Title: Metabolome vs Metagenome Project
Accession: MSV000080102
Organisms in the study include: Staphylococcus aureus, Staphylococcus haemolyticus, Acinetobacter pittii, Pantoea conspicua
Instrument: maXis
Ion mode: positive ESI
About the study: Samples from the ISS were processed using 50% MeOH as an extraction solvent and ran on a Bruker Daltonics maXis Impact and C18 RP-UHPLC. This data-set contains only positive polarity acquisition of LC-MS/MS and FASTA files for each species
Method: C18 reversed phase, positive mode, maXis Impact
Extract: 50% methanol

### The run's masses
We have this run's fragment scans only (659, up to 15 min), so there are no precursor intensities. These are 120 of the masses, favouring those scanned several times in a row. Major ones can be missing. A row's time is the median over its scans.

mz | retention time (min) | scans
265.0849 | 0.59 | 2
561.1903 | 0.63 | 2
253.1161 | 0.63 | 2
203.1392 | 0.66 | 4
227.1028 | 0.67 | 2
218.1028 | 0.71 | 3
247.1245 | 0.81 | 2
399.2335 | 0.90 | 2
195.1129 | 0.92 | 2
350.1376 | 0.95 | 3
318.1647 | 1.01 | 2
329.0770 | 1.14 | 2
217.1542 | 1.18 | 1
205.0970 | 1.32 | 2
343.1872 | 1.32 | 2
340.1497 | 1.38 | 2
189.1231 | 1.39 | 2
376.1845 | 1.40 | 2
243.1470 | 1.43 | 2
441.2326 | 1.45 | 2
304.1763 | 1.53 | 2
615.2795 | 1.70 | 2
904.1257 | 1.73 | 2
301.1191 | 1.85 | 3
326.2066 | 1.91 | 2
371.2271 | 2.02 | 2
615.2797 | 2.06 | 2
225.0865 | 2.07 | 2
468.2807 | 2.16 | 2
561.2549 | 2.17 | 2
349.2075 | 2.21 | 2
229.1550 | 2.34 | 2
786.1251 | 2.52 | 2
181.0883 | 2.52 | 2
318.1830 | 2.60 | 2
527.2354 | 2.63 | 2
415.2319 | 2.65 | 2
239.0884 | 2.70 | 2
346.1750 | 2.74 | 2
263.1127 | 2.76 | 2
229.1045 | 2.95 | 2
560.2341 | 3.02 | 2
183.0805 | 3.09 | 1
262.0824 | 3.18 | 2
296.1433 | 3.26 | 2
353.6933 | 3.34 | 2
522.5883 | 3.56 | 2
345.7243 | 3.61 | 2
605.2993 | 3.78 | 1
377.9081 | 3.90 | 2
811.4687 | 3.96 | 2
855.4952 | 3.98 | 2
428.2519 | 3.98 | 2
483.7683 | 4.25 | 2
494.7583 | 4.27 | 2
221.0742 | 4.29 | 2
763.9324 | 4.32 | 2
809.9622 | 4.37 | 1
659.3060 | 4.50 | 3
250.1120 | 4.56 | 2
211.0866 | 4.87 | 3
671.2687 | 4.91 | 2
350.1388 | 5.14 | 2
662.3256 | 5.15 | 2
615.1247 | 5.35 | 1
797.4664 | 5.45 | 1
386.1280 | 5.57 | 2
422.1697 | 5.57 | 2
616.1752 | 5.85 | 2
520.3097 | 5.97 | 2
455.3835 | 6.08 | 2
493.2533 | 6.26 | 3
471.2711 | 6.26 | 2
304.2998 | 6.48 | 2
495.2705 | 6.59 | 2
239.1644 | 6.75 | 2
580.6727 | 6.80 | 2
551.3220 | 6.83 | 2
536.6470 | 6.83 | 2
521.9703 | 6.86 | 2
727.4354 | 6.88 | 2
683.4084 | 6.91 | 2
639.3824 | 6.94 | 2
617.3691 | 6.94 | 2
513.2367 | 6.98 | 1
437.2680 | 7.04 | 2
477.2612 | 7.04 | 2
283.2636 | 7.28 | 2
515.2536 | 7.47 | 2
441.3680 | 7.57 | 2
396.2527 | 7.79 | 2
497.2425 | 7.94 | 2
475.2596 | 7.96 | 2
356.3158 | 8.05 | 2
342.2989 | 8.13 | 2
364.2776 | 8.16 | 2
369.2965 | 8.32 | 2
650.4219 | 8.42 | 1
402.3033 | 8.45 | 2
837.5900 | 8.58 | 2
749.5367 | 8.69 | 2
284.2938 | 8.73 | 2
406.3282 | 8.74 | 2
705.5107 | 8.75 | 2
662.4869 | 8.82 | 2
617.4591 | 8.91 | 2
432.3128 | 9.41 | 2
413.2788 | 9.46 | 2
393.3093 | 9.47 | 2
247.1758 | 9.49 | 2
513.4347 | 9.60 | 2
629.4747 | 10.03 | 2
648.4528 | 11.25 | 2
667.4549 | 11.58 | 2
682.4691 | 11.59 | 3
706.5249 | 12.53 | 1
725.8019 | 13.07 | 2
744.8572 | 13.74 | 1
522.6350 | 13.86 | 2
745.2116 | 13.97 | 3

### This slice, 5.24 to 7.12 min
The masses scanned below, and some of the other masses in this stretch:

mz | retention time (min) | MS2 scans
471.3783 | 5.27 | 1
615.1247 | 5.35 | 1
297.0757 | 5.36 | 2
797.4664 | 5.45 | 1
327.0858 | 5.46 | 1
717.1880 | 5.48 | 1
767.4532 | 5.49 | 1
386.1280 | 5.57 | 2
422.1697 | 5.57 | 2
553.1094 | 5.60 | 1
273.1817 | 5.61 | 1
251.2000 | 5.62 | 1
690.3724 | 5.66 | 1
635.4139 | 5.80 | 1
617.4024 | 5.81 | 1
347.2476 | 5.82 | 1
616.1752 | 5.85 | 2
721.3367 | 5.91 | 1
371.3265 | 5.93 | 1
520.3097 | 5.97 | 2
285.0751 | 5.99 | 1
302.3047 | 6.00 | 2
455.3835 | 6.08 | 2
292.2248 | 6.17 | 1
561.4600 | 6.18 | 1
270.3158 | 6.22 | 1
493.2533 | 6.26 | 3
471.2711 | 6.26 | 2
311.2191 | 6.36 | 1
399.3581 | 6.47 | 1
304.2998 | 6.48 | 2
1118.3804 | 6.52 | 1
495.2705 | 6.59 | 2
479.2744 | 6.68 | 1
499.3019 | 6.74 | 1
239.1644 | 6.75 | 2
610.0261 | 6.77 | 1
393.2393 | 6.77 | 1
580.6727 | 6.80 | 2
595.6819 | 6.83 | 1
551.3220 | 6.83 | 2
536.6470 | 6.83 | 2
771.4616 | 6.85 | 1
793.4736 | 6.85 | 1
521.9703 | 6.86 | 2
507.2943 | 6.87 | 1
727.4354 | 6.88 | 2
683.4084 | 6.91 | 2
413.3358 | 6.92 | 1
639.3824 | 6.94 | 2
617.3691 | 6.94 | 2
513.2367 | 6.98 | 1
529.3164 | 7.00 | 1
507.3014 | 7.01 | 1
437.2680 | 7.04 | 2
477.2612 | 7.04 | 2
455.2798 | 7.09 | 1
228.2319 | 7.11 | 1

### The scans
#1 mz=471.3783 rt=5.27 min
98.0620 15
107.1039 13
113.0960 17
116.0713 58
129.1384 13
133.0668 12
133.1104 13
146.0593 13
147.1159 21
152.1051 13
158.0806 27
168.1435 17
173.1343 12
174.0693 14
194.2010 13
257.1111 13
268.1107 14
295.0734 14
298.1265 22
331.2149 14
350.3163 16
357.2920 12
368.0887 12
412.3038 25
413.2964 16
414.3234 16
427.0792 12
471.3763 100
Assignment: Mass differences fit C3H9N to 412.3038. Low-mass fragments fit 147.1159 C11H15+, 129.1384 C7H17N2+, 116.0713 C5H10NO2+. Ranked ion formulas (unconfirmed): C26H51N2O5+ 0.11. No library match.

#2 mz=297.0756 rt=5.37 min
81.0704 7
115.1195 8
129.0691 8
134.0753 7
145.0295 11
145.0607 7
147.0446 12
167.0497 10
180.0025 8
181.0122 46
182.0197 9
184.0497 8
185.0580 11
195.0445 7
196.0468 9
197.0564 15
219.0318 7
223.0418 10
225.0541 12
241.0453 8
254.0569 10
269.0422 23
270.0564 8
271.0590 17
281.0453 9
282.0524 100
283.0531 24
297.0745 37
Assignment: Ion formula C17H13O5+; adduct and structure open.
Peak formulas, by exact mass:
m/z 129.0691 C10H9+
m/z 147.0446 C9H7O2+
m/z 167.0497 C12H7O+
m/z 181.0122 C8H5O5+
m/z 195.0445 C13H7O2+
m/z 225.0541 C14H9O3+ (C3H4O2 lost)
m/z 271.0590 C15H11O5+ (C2H2 lost)
m/z 281.0453 C16H9O5+ (CH4 lost)
m/z 282.0524 C16H10O5+•
m/z 297.0745 C17H13O5+ (precursor)

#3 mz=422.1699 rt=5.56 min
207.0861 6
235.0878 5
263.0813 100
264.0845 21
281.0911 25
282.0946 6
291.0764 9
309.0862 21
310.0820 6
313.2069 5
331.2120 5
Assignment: C23H24N3O5+; most likely C23H23N3O5 as [M+H]+. No structure assigned.
Structure candidates for C23H23N3O5 [M+H]+, most likely first:
CC(C)CC(NC(=O)c1cc2c([nH]c3ccccc32)c(-c2ccc(CO)o2)n1)C(=O)O (in silico): 0.11
CCC(C)C(NC(=O)c1cc2c([nH]c3ccccc32)c(-c2ccc(CO)o2)n1)C(=O)O (in silico): 0.08
something else: 0.81
Peak formulas, by exact mass:
m/z 235.0878 C15H11N2O+
m/z 263.0813 C16H11N2O2+
m/z 281.0911 C16H13N2O3+
m/z 291.0764 C17H11N2O3+
m/z 309.0862 C17H13N2O4+
m/z 310.0820 C16H12N3O4+

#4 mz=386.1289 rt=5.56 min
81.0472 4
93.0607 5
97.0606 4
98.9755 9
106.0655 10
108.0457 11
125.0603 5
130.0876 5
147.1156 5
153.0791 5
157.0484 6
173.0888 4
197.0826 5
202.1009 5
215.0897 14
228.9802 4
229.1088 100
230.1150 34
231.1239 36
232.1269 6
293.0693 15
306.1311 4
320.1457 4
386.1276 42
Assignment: C18H20N5O3S+; most likely C18H19N5O3S as [M+H]+. No structure assigned.
Structure candidates for C18H19N5O3S [M+H]+, most likely first:
Nc1ccc(S(=O)(=O)Nc2nc3ccccc3nc2N2CCOCC2)cc1: 0.10
something else: 0.90
Peak formulas, by exact mass:
m/z 106.0655 C7H8N+
m/z 125.0603 C7H9O2+
m/z 197.0826 C11H9N4+
m/z 215.0897 C14H15S+
m/z 229.1088 C12H13N4O+
m/z 231.1239 C12H15N4O+
m/z 293.0693 C12H13N4O3S+ (C6H7N lost)
m/z 386.1276 C18H20N5O3S+ (precursor)

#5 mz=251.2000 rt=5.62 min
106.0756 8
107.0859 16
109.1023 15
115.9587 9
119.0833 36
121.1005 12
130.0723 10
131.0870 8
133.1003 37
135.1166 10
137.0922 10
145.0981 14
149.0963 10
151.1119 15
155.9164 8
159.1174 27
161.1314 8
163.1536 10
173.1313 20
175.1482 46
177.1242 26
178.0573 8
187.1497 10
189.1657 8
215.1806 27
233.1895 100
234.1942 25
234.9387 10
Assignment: Ion formula C16H27O2+; adduct and structure open.
Peak formulas, by exact mass:
m/z 107.0859 C8H11+
m/z 121.1005 C9H13+
m/z 133.1003 C10H13+
m/z 135.1166 C10H15+
m/z 149.0963 C10H13O+
m/z 151.1119 C10H15O+
m/z 161.1314 C12H17+ (C4H10O2 lost)
m/z 173.1313 C13H17+
m/z 175.1482 C13H19+ (C3H8O2 lost)
m/z 215.1806 C16H23+ (2 H2O lost)
m/z 233.1895 C16H25O+ (H2O lost)

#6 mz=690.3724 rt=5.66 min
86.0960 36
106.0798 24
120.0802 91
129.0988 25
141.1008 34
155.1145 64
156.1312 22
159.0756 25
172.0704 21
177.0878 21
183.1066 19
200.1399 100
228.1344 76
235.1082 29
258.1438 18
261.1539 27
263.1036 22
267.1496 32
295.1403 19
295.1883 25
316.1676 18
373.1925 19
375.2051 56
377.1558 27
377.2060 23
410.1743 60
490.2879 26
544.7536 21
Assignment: Low-mass fragments fit 159.0756 C6H11N2O3+, 120.0802 C8H10N+, 86.0960 C5H12N+. Formula: undetermined. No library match.

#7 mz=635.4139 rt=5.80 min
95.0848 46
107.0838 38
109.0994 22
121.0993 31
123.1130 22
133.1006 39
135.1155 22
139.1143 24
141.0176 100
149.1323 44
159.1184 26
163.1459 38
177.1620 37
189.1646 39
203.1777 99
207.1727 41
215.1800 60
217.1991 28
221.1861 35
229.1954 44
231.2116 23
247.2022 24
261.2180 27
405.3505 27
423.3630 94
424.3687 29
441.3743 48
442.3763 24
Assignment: C36H59O9+; most likely C36H58O9 as [M+H]+. No structure assigned.

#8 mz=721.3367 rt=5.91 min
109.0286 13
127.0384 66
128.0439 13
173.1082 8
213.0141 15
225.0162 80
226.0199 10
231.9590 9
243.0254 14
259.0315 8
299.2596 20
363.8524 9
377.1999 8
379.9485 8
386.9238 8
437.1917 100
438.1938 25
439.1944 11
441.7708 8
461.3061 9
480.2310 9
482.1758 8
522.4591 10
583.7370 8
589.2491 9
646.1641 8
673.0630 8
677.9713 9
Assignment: Best ion formula, uncertain: C35H54NaO14+. This scan alone may not settle the call.
Peak formulas, by exact mass:
m/z 109.0286 C6H5O2+
m/z 127.0384 C6H7O3+
m/z 225.0162 C11H6NaO4+
m/z 243.0254 C11H8NaO5+
m/z 299.2596 C18H35O3+
m/z 437.1917 C24H30NaO6+
m/z 461.3061 C22H46NaO8+

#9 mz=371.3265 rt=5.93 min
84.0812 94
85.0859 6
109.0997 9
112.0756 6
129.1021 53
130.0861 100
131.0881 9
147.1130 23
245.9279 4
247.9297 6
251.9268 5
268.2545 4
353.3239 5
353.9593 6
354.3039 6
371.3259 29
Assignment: Level 3: C21H42N2O3 | [M+H]+ | CCCCCCCCCCCCCCC(=O)NC(CCCCN)C(=O)O or isomer Branching and double-bond position are not determined by this spectrum.
Peak formulas, by exact mass:
m/z 84.0812 C5H10N+
m/z 112.0756 C6H10NO+
m/z 129.1021 C6H13N2O+
m/z 130.0861 C6H12NO2+
m/z 147.1130 C6H15N2O2+
m/z 371.3259 C21H43N2O3+ (precursor)

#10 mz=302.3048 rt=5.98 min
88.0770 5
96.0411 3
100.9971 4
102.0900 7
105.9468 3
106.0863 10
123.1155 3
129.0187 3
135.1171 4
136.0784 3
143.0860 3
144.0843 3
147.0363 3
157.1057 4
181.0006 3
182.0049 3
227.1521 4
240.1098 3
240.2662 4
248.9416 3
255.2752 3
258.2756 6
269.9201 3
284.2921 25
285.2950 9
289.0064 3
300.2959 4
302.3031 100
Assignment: Best ion formula, uncertain: C18H40NO2+.

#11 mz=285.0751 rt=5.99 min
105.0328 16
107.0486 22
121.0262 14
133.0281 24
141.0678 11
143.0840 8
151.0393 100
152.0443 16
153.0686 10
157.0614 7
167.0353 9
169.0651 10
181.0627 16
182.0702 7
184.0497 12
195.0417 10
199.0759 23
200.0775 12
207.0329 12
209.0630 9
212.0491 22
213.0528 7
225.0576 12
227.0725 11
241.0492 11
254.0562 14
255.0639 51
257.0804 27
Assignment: C16H13O5+; most likely C16H12O5 as [M+H]+. No structure assigned.
Peak formulas, by exact mass:
m/z 105.0328 C7H5O+
m/z 107.0486 C7H7O+
m/z 133.0281 C8H5O2+
m/z 151.0393 C8H7O3+
m/z 169.0651 C12H9O+
m/z 199.0759 C13H11O2+ (C3H2O3 lost)
m/z 241.0492 C14H9O4+ (C2H4O lost)
m/z 254.0562 C15H10O4+•
m/z 255.0639 C15H11O4+ (CH2O lost)
m/z 257.0804 C15H13O4+ (CO lost)

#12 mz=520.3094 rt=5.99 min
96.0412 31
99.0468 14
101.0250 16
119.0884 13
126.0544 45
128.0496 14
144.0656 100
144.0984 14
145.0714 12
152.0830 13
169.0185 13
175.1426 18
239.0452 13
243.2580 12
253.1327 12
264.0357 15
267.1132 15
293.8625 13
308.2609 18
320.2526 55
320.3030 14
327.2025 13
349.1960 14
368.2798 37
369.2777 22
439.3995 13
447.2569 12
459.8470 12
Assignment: Ion formula C25H46NO10+; adduct and structure open. This scan alone may not settle the call.

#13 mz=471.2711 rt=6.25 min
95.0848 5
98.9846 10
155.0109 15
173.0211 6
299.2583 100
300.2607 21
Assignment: [M+H]+ of LPG 15:0, C21H43O9P.
Peak formulas, by exact mass:
m/z 95.0848 C7H11+
m/z 98.9846 H4O4P+
m/z 155.0109 C3H8O5P+
m/z 173.0211 C3H10O6P+
m/z 299.2583 C18H35O3+

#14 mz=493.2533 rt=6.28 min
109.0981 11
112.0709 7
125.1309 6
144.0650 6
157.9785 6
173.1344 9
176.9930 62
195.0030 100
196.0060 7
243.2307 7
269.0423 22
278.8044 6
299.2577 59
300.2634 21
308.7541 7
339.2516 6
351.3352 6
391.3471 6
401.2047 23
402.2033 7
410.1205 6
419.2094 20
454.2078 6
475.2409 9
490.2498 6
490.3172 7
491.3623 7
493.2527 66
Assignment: Elutes with scan 13, and together they fit one molecule, C21H43O9P, as [M+H]+ there and [M+Na]+ here. Likely the lipid LPG 15:0 (C21H43O9P, [M+Na]+).
Peak formulas, by exact mass:
m/z 176.9930 C3H7NaO5P+
m/z 195.0030 C3H9NaO6P+
m/z 243.2307 C15H31O2+
m/z 299.2577 C18H35O3+
m/z 401.2047 C18H35NaO6P+ (C3H8O3 lost)
m/z 475.2409 C21H41NaO8P+ (H2O lost)
m/z 493.2527 C21H43NaO9P+ (precursor)

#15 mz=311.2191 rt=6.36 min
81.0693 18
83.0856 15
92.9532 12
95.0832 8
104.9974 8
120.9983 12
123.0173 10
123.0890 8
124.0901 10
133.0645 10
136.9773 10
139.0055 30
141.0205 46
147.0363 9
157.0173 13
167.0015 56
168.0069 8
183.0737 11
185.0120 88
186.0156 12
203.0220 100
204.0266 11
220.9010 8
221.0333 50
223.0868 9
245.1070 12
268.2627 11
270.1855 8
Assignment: Low-mass fragments fit 83.0856 C6H11+, 81.0693 C6H9+. Formula: undetermined. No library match.

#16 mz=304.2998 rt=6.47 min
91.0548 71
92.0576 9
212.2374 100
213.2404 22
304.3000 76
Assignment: [M]+ of C21H38N: Benzododecinium, CCCCCCCCCCCC[N+](C)(C)Cc1ccccc1, or an isomer much like it. Class: Benzene and substituted derivatives.
Peak formulas, by exact mass:
m/z 91.0548 C7H7+
m/z 212.2374 C14H30N+ (C7H8 lost)
m/z 304.3000 C21H38N+ (precursor)

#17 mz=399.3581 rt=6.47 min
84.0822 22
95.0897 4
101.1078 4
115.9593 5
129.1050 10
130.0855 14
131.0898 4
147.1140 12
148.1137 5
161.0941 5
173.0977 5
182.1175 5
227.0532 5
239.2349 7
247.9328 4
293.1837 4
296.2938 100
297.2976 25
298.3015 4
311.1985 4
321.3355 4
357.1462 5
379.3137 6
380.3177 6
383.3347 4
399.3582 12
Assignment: C23H47N2O3+; most likely C23H46N2O3 as [M+H]+. No structure assigned. Class: Carboxylic acids and derivatives.
Structure candidates for C23H46N2O3 [M+H]+, most likely first:
pendecamaine, CCCCCCCCCCCCCCCC(=O)NCCC[N+](C)(C)CC(=O)[O-]: 0.46
something else: 0.54
Peak formulas, by exact mass:
m/z 101.1078 C5H13N2+
m/z 130.0855 C6H12NO2+
m/z 182.1175 C10H16NO2+
m/z 296.2938 C19H38NO+
m/z 399.3582 C23H47N2O3+ (precursor)

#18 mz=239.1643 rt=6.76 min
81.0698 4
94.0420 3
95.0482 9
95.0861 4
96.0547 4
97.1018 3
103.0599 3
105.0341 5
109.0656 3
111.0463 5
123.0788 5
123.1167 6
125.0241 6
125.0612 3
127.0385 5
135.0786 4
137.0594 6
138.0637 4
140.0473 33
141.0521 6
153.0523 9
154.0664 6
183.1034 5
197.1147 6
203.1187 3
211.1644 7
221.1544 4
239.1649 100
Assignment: Ion formula C14H23O3+; adduct and structure open.
Structure candidates for C14H22O3 [M+H]+, most likely first:
Violapyrone C, CCC(C)CCCCc1cc(O)c(C)c(=O)o1: 0.15
3,5-dibutyl-4-hydroxy-6-methylpyran-2-one, CCCCc1c(C)oc(=O)c(CCCC)c1O: 0.10
Violapyrone H, Cc1c(O)cc(CCCCCC(C)C)oc1=O: 0.06
something else: 0.69
Peak formulas, by exact mass:
m/z 81.0698 C6H9+
m/z 95.0482 C6H7O+
m/z 95.0861 C7H11+
m/z 97.1018 C7H13+
m/z 105.0341 C7H5O+
m/z 109.0656 C7H9O+
m/z 123.1167 C9H15+
m/z 125.0241 C6H5O3+
m/z 127.0385 C6H7O3+
m/z 137.0594 C8H9O2+
m/z 140.0473 C7H8O3+•
m/z 221.1544 C14H21O2+ (H2O lost)
m/z 239.1649 C14H23O3+ (precursor)

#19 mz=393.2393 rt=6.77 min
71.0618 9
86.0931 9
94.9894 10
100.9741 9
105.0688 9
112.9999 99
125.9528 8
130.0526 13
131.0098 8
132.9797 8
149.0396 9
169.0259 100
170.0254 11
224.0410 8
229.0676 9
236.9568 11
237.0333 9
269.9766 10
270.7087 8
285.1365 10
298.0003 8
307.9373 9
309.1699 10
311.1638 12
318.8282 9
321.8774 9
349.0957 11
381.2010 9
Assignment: Best ion formula, uncertain: C19H38O6P+.
Peak formulas, by exact mass:
m/z 94.9894 CH4O3P+
m/z 112.9999 CH6O4P+
m/z 131.0098 CH8O5P+
m/z 169.0259 C4H10O5P+

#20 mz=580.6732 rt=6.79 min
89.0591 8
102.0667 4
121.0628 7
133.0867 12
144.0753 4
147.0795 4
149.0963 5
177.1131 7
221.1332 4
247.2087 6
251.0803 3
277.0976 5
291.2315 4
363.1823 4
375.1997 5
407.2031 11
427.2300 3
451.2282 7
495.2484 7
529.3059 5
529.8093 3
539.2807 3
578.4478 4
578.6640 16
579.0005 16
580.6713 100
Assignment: Low-mass fragments fit 149.0963 C10H13O+, 133.0867 C6H13O3+, 89.0591 C4H9O2+. Formula: undetermined. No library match.

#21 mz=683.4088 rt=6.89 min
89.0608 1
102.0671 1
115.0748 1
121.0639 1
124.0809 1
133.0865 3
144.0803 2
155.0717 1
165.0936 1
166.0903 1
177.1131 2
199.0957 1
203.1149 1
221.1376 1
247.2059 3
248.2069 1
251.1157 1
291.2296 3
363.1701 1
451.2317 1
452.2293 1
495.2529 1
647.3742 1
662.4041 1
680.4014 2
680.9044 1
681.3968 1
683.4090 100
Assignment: Low-mass fragments fit 144.0803 C10H10N+, 133.0865 C6H13O3+. Formula: undetermined. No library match.

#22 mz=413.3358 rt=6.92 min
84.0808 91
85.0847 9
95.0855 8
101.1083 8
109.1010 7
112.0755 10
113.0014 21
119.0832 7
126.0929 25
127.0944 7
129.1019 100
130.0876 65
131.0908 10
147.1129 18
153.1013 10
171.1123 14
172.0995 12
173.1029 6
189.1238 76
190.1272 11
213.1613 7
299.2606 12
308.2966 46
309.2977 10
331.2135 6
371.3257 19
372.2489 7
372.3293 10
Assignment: C23H45N2O4+; most likely C23H44N2O4 as [M+H]+. No structure assigned. Class: Carboxylic acids and derivatives.
Structure candidates for C23H44N2O4 [M+H]+, most likely first:
CCCCCCCCCCCCCCC(=O)NCCCCC(NC(C)=O)C(=O)O (in silico): 0.13
something else: 0.87
Peak formulas, by exact mass:
m/z 84.0808 C5H10N+
m/z 95.0855 C7H11+
m/z 109.1010 C8H13+
m/z 112.0755 C6H10NO+
m/z 129.1019 C6H13N2O+
m/z 147.1129 C6H15N2O2+
m/z 153.1013 C8H13N2O+
m/z 171.1123 C8H15N2O2+
m/z 172.0995 C11H12N2+•
m/z 189.1238 C8H17N2O3+
m/z 299.2606 C21H33N+•
m/z 371.3257 C21H43N2O3+ (C2H2O lost)

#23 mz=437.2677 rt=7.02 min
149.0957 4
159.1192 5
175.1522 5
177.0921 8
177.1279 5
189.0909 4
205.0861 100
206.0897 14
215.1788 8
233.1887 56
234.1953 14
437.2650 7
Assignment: Ion formula C28H37O4+; adduct and structure open.
Peak formulas, by exact mass:
m/z 149.0957 C10H13O+
m/z 177.1279 C12H17O+
m/z 189.0909 C12H13O2+
m/z 205.0861 C12H13O3+
m/z 215.1788 C16H23+
m/z 233.1887 C16H25O+
m/z 437.2650 C28H37O4+ (precursor)

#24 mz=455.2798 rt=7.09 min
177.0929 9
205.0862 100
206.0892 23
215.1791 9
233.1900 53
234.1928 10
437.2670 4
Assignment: Ion formula C28H39O5+; adduct and structure open.
Peak formulas, by exact mass:
m/z 205.0862 C12H13O3+
m/z 215.1791 C16H23+
m/z 233.1900 C16H25O+
m/z 437.2670 C28H37O4+ (H2O lost)

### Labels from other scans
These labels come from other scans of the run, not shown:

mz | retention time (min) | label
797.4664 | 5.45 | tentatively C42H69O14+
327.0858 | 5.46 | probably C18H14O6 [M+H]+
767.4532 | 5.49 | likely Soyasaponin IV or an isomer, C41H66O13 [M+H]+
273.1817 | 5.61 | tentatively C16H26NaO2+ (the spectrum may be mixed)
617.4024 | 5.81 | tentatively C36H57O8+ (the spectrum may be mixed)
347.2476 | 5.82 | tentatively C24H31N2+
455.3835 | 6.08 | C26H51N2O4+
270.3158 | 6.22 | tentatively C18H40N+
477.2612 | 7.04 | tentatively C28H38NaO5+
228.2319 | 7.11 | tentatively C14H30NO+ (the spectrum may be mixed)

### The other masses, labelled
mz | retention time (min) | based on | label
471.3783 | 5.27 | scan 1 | unassigned
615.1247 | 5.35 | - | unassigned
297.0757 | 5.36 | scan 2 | C17H13O5+
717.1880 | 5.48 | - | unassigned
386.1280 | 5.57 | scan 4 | probably C18H19N5O3S [M+H]+
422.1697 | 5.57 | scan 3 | probably C23H23N3O5 [M+H]+
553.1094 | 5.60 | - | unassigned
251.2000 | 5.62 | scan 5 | C16H27O2+
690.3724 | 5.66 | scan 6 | unassigned
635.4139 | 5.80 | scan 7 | probably C36H58O9 [M+H]+
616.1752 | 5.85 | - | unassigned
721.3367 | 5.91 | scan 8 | tentatively C35H54NaO14+
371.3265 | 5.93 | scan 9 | tentatively CCCCCCCCCCCCCCC(=O)NC(CCCCN)C(=O)O or an isomer, C21H42N2O3 [M+H]+
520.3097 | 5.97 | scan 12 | probably C25H46NO10+
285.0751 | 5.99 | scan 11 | probably C16H12O5 [M+H]+
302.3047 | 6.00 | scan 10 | tentatively C18H40NO2+
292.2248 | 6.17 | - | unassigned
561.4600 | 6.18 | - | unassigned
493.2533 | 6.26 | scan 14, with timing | probably [M+Na]+ of the molecule that gives 471.2711 (LPG 15:0)
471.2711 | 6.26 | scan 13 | LPG 15:0, C21H43O9P [M+H]+
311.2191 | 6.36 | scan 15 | unassigned
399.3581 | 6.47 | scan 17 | probably C23H46N2O3 [M+H]+
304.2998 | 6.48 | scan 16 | Benzododecinium or an isomer, C21H38N [M]+, usually a lab contaminant
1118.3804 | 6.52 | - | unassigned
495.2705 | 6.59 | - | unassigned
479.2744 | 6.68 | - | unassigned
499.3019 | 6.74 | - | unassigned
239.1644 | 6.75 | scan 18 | C14H23O3+
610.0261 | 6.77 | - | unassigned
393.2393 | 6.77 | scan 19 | tentatively C19H38O6P+
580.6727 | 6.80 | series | probably a PEG-type polymer or detergent, in a series 44.026 Da apart in neutral mass
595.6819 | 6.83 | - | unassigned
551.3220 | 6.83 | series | probably a PEG-type polymer or detergent, in a series 44.026 Da apart in neutral mass
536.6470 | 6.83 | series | probably a PEG-type polymer or detergent, in a series 44.026 Da apart in neutral mass
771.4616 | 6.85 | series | probably a PEG-type polymer or detergent, in a series 44.026 Da apart in neutral mass
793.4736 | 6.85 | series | probably a PEG-type polymer or detergent, in a series 44.026 Da apart in neutral mass
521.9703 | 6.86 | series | probably a PEG-type polymer or detergent, in a series 44.026 Da apart in neutral mass
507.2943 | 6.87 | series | probably a PEG-type polymer or detergent, in a series 44.026 Da apart in neutral mass
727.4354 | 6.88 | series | probably a PEG-type polymer or detergent, in a series 44.026 Da apart in neutral mass
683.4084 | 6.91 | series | probably a PEG-type polymer or detergent, in a series 44.026 Da apart in neutral mass
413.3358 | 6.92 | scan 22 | probably C23H44N2O4 [M+H]+
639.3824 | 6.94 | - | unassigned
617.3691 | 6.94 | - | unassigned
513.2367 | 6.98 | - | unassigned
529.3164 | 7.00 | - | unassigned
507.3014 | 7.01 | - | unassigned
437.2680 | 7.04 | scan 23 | C28H37O4+
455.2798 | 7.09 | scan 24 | C28H39O5+

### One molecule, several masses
- At 6.26 min, 2 masses probably come from one molecule, LPG 15:0 (C21H43O9P): 471.2711 [M+H]+ and 493.2533 [M+Na]+.